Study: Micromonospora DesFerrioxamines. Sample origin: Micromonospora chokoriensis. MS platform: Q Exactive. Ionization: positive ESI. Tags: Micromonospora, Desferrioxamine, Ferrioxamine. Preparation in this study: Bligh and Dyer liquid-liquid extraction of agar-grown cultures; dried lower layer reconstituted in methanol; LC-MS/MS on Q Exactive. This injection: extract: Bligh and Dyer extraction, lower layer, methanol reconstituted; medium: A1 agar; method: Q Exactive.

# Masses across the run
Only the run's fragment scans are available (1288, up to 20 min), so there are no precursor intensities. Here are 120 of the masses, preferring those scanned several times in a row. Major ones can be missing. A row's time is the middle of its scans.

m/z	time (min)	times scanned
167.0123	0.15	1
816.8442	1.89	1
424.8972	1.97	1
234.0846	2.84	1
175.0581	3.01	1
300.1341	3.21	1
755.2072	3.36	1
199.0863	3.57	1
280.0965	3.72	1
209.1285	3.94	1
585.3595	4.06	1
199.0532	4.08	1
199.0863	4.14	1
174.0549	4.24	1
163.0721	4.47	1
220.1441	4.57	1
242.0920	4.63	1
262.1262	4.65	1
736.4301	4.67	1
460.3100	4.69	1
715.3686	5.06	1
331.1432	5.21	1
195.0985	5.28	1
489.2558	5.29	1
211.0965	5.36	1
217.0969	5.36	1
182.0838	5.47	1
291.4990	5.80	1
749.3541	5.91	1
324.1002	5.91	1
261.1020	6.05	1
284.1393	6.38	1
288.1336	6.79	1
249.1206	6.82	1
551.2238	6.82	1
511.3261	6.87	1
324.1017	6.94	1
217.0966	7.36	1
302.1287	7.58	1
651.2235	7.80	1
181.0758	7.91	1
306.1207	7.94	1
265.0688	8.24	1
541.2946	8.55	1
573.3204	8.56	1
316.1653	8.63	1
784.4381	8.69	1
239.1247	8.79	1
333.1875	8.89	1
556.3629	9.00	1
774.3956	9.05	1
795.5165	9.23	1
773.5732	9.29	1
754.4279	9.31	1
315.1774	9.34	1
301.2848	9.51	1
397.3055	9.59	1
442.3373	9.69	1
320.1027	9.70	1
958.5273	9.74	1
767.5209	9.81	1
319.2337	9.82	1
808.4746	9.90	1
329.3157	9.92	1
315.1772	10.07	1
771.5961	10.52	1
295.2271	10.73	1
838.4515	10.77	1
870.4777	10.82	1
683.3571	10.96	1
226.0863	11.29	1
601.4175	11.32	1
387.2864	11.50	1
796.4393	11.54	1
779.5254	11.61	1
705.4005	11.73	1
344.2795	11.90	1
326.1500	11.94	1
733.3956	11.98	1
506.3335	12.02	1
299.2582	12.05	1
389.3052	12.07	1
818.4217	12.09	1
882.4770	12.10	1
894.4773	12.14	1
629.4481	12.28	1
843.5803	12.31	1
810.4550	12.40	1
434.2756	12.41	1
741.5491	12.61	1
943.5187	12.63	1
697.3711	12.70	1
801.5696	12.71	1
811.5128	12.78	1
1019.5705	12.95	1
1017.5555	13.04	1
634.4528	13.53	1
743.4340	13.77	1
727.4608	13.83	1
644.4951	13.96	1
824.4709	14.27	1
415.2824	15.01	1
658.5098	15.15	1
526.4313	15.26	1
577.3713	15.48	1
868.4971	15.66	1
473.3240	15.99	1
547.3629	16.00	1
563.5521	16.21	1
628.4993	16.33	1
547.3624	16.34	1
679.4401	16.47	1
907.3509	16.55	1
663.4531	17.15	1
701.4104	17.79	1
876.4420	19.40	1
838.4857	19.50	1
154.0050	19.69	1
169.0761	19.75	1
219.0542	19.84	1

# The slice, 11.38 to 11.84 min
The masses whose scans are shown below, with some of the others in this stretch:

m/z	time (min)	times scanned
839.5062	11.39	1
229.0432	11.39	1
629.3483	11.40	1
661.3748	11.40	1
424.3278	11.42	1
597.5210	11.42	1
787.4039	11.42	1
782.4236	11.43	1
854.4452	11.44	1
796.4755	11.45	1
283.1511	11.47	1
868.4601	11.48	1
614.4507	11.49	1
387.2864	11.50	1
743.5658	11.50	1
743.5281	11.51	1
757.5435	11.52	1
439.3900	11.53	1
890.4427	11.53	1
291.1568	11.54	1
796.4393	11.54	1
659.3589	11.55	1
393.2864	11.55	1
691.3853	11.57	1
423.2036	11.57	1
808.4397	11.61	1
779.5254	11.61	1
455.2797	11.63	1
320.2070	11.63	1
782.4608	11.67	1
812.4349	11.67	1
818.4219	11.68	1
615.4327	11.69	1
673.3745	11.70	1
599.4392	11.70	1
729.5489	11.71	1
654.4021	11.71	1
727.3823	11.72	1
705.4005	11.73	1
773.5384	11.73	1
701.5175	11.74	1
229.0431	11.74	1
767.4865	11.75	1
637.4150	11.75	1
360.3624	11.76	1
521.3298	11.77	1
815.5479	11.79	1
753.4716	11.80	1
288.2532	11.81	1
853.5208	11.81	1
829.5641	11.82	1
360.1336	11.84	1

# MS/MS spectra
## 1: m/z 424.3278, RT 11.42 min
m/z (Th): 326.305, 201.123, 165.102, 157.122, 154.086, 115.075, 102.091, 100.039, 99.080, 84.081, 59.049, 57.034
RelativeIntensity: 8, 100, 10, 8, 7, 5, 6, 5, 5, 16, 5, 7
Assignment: Fragments with one fitting formula: 165.102 C9H13N2O+, 157.122 C9H17O2+, 154.086 C8H12NO2+, 100.039 C4H6NO2+, 84.081 C5H10N+, 57.034 C3H5O+. Tentative formulas, best first: C22H42N5O3+ 0.26.

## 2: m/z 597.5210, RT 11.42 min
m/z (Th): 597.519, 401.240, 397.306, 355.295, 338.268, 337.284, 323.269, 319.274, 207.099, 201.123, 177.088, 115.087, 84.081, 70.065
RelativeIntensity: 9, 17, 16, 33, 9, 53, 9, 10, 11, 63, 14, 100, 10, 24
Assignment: [M+H]+ of C35H68N2O5; a weak lead is 5-amino-2-(7-octadecanoyloxydodecanoylamino)pentanoic acid, CCCCCCCCCCCCCCCCCC(=O)OC(CCCCC)CCCCCC(=O)NC(CCCN)C(=O)O or something close to it.
Peak formulas, by exact mass:
70.065 = C4H8N+
84.081 = C5H10N+
115.087 = C5H11N2O+
201.123 = C9H17N2O3+
319.274 = C20H35N2O+
323.269 = C19H35N2O2+
337.284 = C20H37N2O2+
338.268 = C20H36NO3+
355.295 = C20H39N2O3+
397.306 = C22H41N2O4+
597.519 = C35H69N2O5+ (precursor)

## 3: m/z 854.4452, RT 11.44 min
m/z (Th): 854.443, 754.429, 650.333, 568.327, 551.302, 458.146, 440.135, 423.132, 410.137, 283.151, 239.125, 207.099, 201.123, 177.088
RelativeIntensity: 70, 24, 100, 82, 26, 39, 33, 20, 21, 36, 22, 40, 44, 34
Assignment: Unknown.

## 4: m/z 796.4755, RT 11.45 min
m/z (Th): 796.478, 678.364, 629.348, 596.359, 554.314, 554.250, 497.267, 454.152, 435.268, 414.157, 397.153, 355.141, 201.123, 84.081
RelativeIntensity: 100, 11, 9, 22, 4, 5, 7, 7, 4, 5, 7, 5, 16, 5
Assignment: Fragments with one fitting formula: 84.081 C5H10N+.

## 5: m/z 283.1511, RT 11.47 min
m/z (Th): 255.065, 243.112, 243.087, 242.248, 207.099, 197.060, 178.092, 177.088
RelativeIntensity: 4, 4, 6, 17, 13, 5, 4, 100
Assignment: No annotation.

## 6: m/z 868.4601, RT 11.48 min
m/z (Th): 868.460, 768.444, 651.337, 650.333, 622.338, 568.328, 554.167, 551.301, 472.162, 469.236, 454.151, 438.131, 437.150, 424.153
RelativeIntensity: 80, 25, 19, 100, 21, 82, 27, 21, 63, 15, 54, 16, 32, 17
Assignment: No confident match or formula.

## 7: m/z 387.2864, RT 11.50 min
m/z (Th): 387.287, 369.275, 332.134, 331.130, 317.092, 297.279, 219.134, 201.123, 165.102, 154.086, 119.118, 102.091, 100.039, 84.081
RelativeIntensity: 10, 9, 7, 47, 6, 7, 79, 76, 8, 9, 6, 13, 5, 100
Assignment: Likely formula C20H38N2O5 ([M+H]+, ion C20H39N2O5+).
Peak formulas, by exact mass:
84.081 = C5H10N+
100.039 = C4H6NO2+
102.091 = C5H12NO+
119.118 = C5H15N2O+
154.086 = C8H12NO2+
165.102 = C9H13N2O+
201.123 = C9H17N2O3+ loss of C11H22O2
219.134 = C9H19N2O4+ loss of C11H20O
297.279 = C19H37O2+ loss of CH2N2O3
369.275 = C20H37N2O4+ loss of H2O
387.287 = C20H39N2O5+ (precursor)

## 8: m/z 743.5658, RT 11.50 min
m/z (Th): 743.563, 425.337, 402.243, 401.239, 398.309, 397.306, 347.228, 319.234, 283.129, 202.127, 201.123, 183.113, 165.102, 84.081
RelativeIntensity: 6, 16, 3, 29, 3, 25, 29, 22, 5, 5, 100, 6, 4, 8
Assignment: Likely formula C38H74N6O8 ([M+H]+, ion C38H75N6O8+). Class: Fatty Acyls.
Peak formulas, by exact mass:
84.081 = C5H10N+
183.113 = C9H15N2O2+
201.123 = C9H17N2O3+
319.234 = C14H31N4O4+
347.228 = C15H31N4O5+
401.239 = C18H33N4O6+
425.337 = C24H45N2O4+
743.563 = C38H75N6O8+ (precursor)

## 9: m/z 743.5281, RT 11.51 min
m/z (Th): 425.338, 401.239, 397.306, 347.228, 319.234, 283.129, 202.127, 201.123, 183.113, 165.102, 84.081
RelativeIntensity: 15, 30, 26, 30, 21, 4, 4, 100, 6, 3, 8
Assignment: Likely formula C37H70N6O9 ([M+H]+, ion C37H71N6O9+).
Peak formulas, by exact mass:
84.081 = C5H10N+
183.113 = C9H15N2O2+
201.123 = C9H17N2O3+
319.234 = C14H31N4O4+
347.228 = C15H31N4O5+
401.239 = C18H33N4O6+
425.338 = C24H45N2O4+

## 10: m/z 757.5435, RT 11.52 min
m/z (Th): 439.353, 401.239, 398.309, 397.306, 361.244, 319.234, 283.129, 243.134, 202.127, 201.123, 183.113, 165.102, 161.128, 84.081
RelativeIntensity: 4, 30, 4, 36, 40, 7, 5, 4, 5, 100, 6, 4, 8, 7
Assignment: Tentative formulas, best first: C38H73N6O9+ 0.56. The first would be C38H72N6O9 as [M+H]+. If C38H73N6O9+: assigned product ions: 439.353 C25H47N2O4+, 401.239 C18H33N4O6+, 361.244 C16H33N4O5+, 319.234 C14H31N4O4+, 243.134 C11H19N2O4+, 201.123 C9H17N2O3+, 183.113 C9H15N2O2+, 161.128 C7H17N2O2+, 84.081 C5H10N+.

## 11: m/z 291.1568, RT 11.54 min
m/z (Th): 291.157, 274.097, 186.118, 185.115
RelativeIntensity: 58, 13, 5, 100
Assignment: Tentative composition C15H24NaO4+. Another ion of the same compound would help confirm this.
Peak formulas, by exact mass:
185.115 = C8H18NaO3+ loss of C7H6O
291.157 = C15H24NaO4+ (precursor)

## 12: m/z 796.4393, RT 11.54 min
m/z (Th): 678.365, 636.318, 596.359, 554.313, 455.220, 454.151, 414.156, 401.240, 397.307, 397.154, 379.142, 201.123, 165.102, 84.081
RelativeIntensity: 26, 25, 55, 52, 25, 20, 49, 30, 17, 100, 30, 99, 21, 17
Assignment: Fragments with one fitting formula: 165.102 C9H13N2O+, 84.081 C5H10N+.

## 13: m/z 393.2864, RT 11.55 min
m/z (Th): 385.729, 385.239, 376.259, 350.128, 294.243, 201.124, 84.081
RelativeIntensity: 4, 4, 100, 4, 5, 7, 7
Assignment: Composition C21H37N4O3+; not identified further.
Peak formulas, by exact mass:
84.081 = C5H10N+
201.124 = C9H17N2O3+ loss of C12H20N2
294.243 = C18H32NO2+ loss of C3H5N3O
376.259 = C21H34N3O3+ loss of NH3

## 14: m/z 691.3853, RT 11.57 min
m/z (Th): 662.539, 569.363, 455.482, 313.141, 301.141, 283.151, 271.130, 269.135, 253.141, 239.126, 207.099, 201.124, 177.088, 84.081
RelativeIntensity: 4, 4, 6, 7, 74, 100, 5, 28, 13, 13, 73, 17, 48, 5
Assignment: Tentative formulas, best first: C32H60NaO14+ 0.09.

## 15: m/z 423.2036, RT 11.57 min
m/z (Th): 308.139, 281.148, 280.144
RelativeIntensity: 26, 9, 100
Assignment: Likely formula C23H26N4O4 ([M+H]+, ion C23H27N4O4+).
Peak formulas, by exact mass:
280.144 = C17H18N3O+ loss of C6H9NO3
308.139 = C18H18N3O2+ loss of C5H9NO2
Ranked candidates for C23H26N4O4 [M+H]+:
CCC(C)C(NC(=O)c1cc2c(cn1)[nH]c1ccccc12)C(=O)N1CCCC1C(=O)O, p=18%
CC(C)CC(NC(=O)c1cc2c(cn1)[nH]c1ccccc12)C(=O)N1CCCC1C(=O)O, p=15%
other, p=67%

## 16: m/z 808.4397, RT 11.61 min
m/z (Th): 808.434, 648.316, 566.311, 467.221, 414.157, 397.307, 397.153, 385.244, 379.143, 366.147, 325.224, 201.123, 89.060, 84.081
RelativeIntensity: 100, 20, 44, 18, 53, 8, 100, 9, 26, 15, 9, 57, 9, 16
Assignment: Fragments with one fitting formula: 89.060 C4H9O2+, 84.081 C5H10N+.

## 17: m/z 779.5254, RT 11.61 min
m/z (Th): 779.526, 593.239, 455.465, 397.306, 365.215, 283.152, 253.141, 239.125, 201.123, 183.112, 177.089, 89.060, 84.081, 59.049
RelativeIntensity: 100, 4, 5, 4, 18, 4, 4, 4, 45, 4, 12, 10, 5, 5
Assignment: Fragments with one fitting formula: 89.060 C4H9O2+, 84.081 C5H10N+, 59.049 C3H7O+.

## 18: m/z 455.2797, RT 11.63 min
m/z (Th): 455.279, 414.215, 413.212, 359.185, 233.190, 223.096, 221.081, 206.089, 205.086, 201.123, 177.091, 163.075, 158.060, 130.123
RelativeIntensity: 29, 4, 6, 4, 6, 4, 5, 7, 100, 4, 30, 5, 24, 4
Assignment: Tentative composition C28H39O5+.
Peak formulas, by exact mass:
163.075 = C10H11O2+
177.091 = C11H13O2+
205.086 = C12H13O3+
221.081 = C12H13O4+
223.096 = C12H15O4+
233.190 = C16H25O+
359.185 = C21H27O5+ loss of C7H12
455.279 = C28H39O5+ (precursor)

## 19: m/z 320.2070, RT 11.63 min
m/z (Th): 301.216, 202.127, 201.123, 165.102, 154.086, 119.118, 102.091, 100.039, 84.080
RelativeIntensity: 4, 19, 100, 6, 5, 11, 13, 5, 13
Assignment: Fragments with one fitting formula: 119.118 C5H15N2O+, 102.091 C5H12NO+, 100.039 C4H6NO2+, 84.080 C5H10N+.

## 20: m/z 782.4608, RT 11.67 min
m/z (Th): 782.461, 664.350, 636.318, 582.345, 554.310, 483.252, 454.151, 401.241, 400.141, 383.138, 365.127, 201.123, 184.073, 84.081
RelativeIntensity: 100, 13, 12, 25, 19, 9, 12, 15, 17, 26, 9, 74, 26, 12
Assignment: Fragments with one fitting formula: 84.081 C5H10N+.

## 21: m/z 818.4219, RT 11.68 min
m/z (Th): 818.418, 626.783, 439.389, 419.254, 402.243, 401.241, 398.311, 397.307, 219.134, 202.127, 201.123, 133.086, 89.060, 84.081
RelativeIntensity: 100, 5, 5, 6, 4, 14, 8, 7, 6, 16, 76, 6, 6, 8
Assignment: Fragments with one fitting formula: 133.086 C6H13O3+, 89.060 C4H9O2+, 84.081 C5H10N+.

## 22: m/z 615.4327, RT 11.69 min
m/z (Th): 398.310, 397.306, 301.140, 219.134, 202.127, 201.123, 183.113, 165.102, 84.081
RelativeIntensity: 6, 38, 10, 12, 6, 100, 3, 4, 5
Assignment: [M+H]+ of C31H58N4O8; a weak lead is CC(C)CCCCCCCCCC(=O)N(O)CCCCCNC(=O)CCC(=O)N(O)CCCCCNC(=O)CCC(=O)O or something close to it.
Peak formulas, by exact mass:
84.081 = C5H10N+
201.123 = C9H17N2O3+
219.134 = C9H19N2O4+
301.140 = C13H21N2O6+
397.306 = C22H41N2O4+
Ranked candidates for C31H58N4O8 [M+H]+:
CC(C)CCCCCCCCCC(=O)N(O)CCCCCNC(=O)CCC(=O)N(O)CCCCCNC(=O)CCC(=O)O, p=16%
CCCCCCCCCCCCC(=O)N(O)CCCCCNC(=O)CCC(=O)N(O)CCCCCNC(=O)CCC(=O)O (in silico), p=4%
other, p=80%

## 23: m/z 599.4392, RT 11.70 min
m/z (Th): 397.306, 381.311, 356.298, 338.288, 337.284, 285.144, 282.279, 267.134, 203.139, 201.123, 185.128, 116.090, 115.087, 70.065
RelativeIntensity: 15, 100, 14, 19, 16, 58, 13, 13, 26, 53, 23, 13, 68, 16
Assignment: Fragments with one fitting formula: 115.087 C5H11N2O+, 70.065 C4H8N+.

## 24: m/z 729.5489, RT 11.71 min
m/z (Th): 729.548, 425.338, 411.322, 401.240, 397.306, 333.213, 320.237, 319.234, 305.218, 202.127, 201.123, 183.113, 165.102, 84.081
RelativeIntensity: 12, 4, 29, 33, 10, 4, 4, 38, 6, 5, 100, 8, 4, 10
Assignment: Level 3: C37H72N6O8 | [M+H]+ | O=C(CCCCCCCCCCCCC)N(O)CCCCCNC(=O)CCC(=O)N(O)CCCCCNC(=O)CCC(=O)N(O)CCCCCN or isomer Chain isomers are possible.
Peak formulas, by exact mass:
165.102 = C9H13N2O+
183.113 = C9H15N2O2+
201.123 = C9H17N2O3+
401.240 = C18H33N4O6+
411.322 = C23H43N2O4+
729.548 = C37H73N6O8+ (precursor)

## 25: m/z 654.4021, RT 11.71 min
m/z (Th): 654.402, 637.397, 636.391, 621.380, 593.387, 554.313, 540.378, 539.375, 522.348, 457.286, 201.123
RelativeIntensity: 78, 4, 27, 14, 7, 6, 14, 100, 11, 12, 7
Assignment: Precursor loses H2O to 636.391.

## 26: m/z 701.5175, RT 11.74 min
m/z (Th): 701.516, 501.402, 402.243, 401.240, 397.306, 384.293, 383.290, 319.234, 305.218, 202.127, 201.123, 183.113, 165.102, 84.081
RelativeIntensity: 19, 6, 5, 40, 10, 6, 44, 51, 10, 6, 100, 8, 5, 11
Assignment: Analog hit: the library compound | CCCCCCCCCCCCCC(=O)N(O)CCCCCNC(=O)CCC(=O)N(O)CCCCCNC(=O)CCC(=O)N(O)CCCCCN | [M+H]+ | delta -28.0313 | -C2H4. So [M+H]+ of C35H68N6O8. Suggests C2H4 fewer (chain two carbons shorter). The formula is firmer than the structure.
Peak formulas, by exact mass:
165.102 = C9H13N2O+
183.113 = C9H15N2O2+
201.123 = C9H17N2O3+
401.240 = C18H33N4O6+
701.516 = C35H69N6O8+ (precursor)

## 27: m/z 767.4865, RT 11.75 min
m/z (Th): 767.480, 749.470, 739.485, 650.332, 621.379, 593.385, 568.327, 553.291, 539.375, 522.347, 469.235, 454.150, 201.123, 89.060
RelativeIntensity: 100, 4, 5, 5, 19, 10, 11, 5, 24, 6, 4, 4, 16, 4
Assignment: Fragments with one fitting formula: 89.060 C4H9O2+.

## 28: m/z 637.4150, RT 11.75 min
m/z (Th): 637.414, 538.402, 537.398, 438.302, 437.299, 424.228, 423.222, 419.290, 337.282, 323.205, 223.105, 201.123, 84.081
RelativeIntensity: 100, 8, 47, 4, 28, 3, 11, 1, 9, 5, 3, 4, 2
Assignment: Elutes with scan 22, and the two masses fit one molecule, C31H58N4O8, as [M+H]+ there and [M+Na]+ here. So this ion is probably C31H58N4NaO8+.
Peak formulas, by exact mass:
201.123 = C9H17N2O3+
223.105 = C9H16N2NaO3+
423.222 = C18H32N4NaO6+
637.414 = C31H58N4NaO8+ (precursor)

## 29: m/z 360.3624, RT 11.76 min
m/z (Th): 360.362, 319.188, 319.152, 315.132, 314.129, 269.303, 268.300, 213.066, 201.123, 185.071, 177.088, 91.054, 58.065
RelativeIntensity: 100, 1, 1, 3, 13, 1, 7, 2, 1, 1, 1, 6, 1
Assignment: Composition C25H46N+; not identified further.

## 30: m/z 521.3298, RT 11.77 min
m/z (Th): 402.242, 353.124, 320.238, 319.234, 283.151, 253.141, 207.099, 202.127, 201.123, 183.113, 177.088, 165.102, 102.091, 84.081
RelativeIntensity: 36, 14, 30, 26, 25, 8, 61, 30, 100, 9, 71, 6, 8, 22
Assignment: Fragments with one fitting formula: 165.102 C9H13N2O+, 102.091 C5H12NO+, 84.081 C5H10N+.

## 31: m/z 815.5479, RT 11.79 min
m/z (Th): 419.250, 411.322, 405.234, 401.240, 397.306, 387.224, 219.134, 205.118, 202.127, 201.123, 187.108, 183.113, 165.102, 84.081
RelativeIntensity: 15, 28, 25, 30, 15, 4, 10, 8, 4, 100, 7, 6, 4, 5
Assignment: Best formula C40H74N6O11 as [M+H]+; not identified further.
Peak formulas, by exact mass:
84.081 = C5H10N+
183.113 = C9H15N2O2+
187.108 = C8H15N2O3+
201.123 = C9H17N2O3+
205.118 = C8H17N2O4+
219.134 = C9H19N2O4+

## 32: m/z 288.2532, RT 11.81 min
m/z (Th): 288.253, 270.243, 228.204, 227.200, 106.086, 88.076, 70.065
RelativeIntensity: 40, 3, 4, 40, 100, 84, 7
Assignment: [M+H]+, C16H33NO3, CCCCCCCCCCCC(=O)N(CCO)CCO, Lauryl diethanolamide [level 2] Chain isomers are possible.
Peak formulas, by exact mass:
70.065 = C4H8N+
88.076 = C4H10NO+
106.086 = C4H12NO2+ loss of C12H22O
227.200 = C14H27O2+ loss of C2H7NO
270.243 = C16H32NO2+ loss of H2O
288.253 = C16H34NO3+ (precursor)

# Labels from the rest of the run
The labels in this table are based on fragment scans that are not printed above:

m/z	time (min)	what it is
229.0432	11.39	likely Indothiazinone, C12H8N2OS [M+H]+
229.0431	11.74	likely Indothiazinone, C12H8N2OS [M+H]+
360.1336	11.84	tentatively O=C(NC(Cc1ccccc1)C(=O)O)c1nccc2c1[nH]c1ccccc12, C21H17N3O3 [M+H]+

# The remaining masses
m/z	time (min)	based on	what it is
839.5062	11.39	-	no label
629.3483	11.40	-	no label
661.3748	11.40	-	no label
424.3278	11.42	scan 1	no label
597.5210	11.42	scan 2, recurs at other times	tentatively 5-amino-2-(7-octadecanoyloxydodecanoylamino)pentanoic acid or an isomer, C35H68N2O5 [M+H]+ (perhaps background, or a peak's tail)
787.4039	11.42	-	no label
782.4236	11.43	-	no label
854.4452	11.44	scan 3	no label
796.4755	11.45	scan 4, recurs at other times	no label (perhaps background, or a peak's tail)
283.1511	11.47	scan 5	no label
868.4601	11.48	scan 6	no label
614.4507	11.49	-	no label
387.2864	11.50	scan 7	probably C20H38N2O5 [M+H]+
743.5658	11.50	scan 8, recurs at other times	probably C38H74N6O8 [M+H]+ (perhaps background, or a peak's tail)
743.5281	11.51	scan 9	probably C37H70N6O9 [M+H]+
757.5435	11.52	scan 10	no label
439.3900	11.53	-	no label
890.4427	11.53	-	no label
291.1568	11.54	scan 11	tentatively C15H24NaO4+
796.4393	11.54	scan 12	no label
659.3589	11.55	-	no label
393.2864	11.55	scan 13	C21H37N4O3+
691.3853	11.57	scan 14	no label
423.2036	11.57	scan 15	probably C23H26N4O4 [M+H]+
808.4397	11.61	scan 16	no label
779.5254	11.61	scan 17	no label
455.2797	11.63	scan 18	tentatively C28H39O5+
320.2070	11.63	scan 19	no label
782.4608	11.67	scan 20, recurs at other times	no label (perhaps background, or a peak's tail)
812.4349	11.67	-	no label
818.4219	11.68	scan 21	no label
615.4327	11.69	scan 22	tentatively CC(C)CCCCCCCCCC(=O)N(O)CCCCCNC(=O)CCC(=O)N(O)CCCCCNC(=O)CCC(=O)O or an isomer, C31H58N4O8 [M+H]+
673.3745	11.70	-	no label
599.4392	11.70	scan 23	no label
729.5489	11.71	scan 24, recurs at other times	tentatively CCCCCCCCCCCCCC(=O)N(O)CCCCCNC(=O)CCC(=O)N(O)CCCCCNC(=O)CCC(=O)N(O)CCCCCN or an isomer, C37H72N6O8 [M+H]+ (perhaps background, or a peak's tail)
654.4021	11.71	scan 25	no label
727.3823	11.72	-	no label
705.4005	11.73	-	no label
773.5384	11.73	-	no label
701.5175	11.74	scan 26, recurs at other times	probably C35H68N6O8 [M+H]+ (perhaps background, or a peak's tail)
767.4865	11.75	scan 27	no label
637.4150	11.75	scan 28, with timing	probably [M+Na]+ of the molecule that gives 615.4327 (C31H58N4O8)
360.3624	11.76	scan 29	probably C25H46N+
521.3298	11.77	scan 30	no label
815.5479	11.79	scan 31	probably C40H74N6O11 [M+H]+
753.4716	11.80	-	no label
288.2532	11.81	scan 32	putatively Lauryl diethanolamide or an isomer, C16H33NO3 [M+H]+, usually a lab contaminant
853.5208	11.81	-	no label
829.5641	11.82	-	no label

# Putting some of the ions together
- At 11.69 min, 2 masses probably come from one molecule, tentatively CC(C)CCCCCCCCCC(=O)N(O)CCCCCNC(=O)CCC(=O)N(O)CCCCCNC(=O)CCC(=O)O or an isomer (C31H58N4O8): 615.4327 [M+H]+ and 637.4150 [M+Na]+.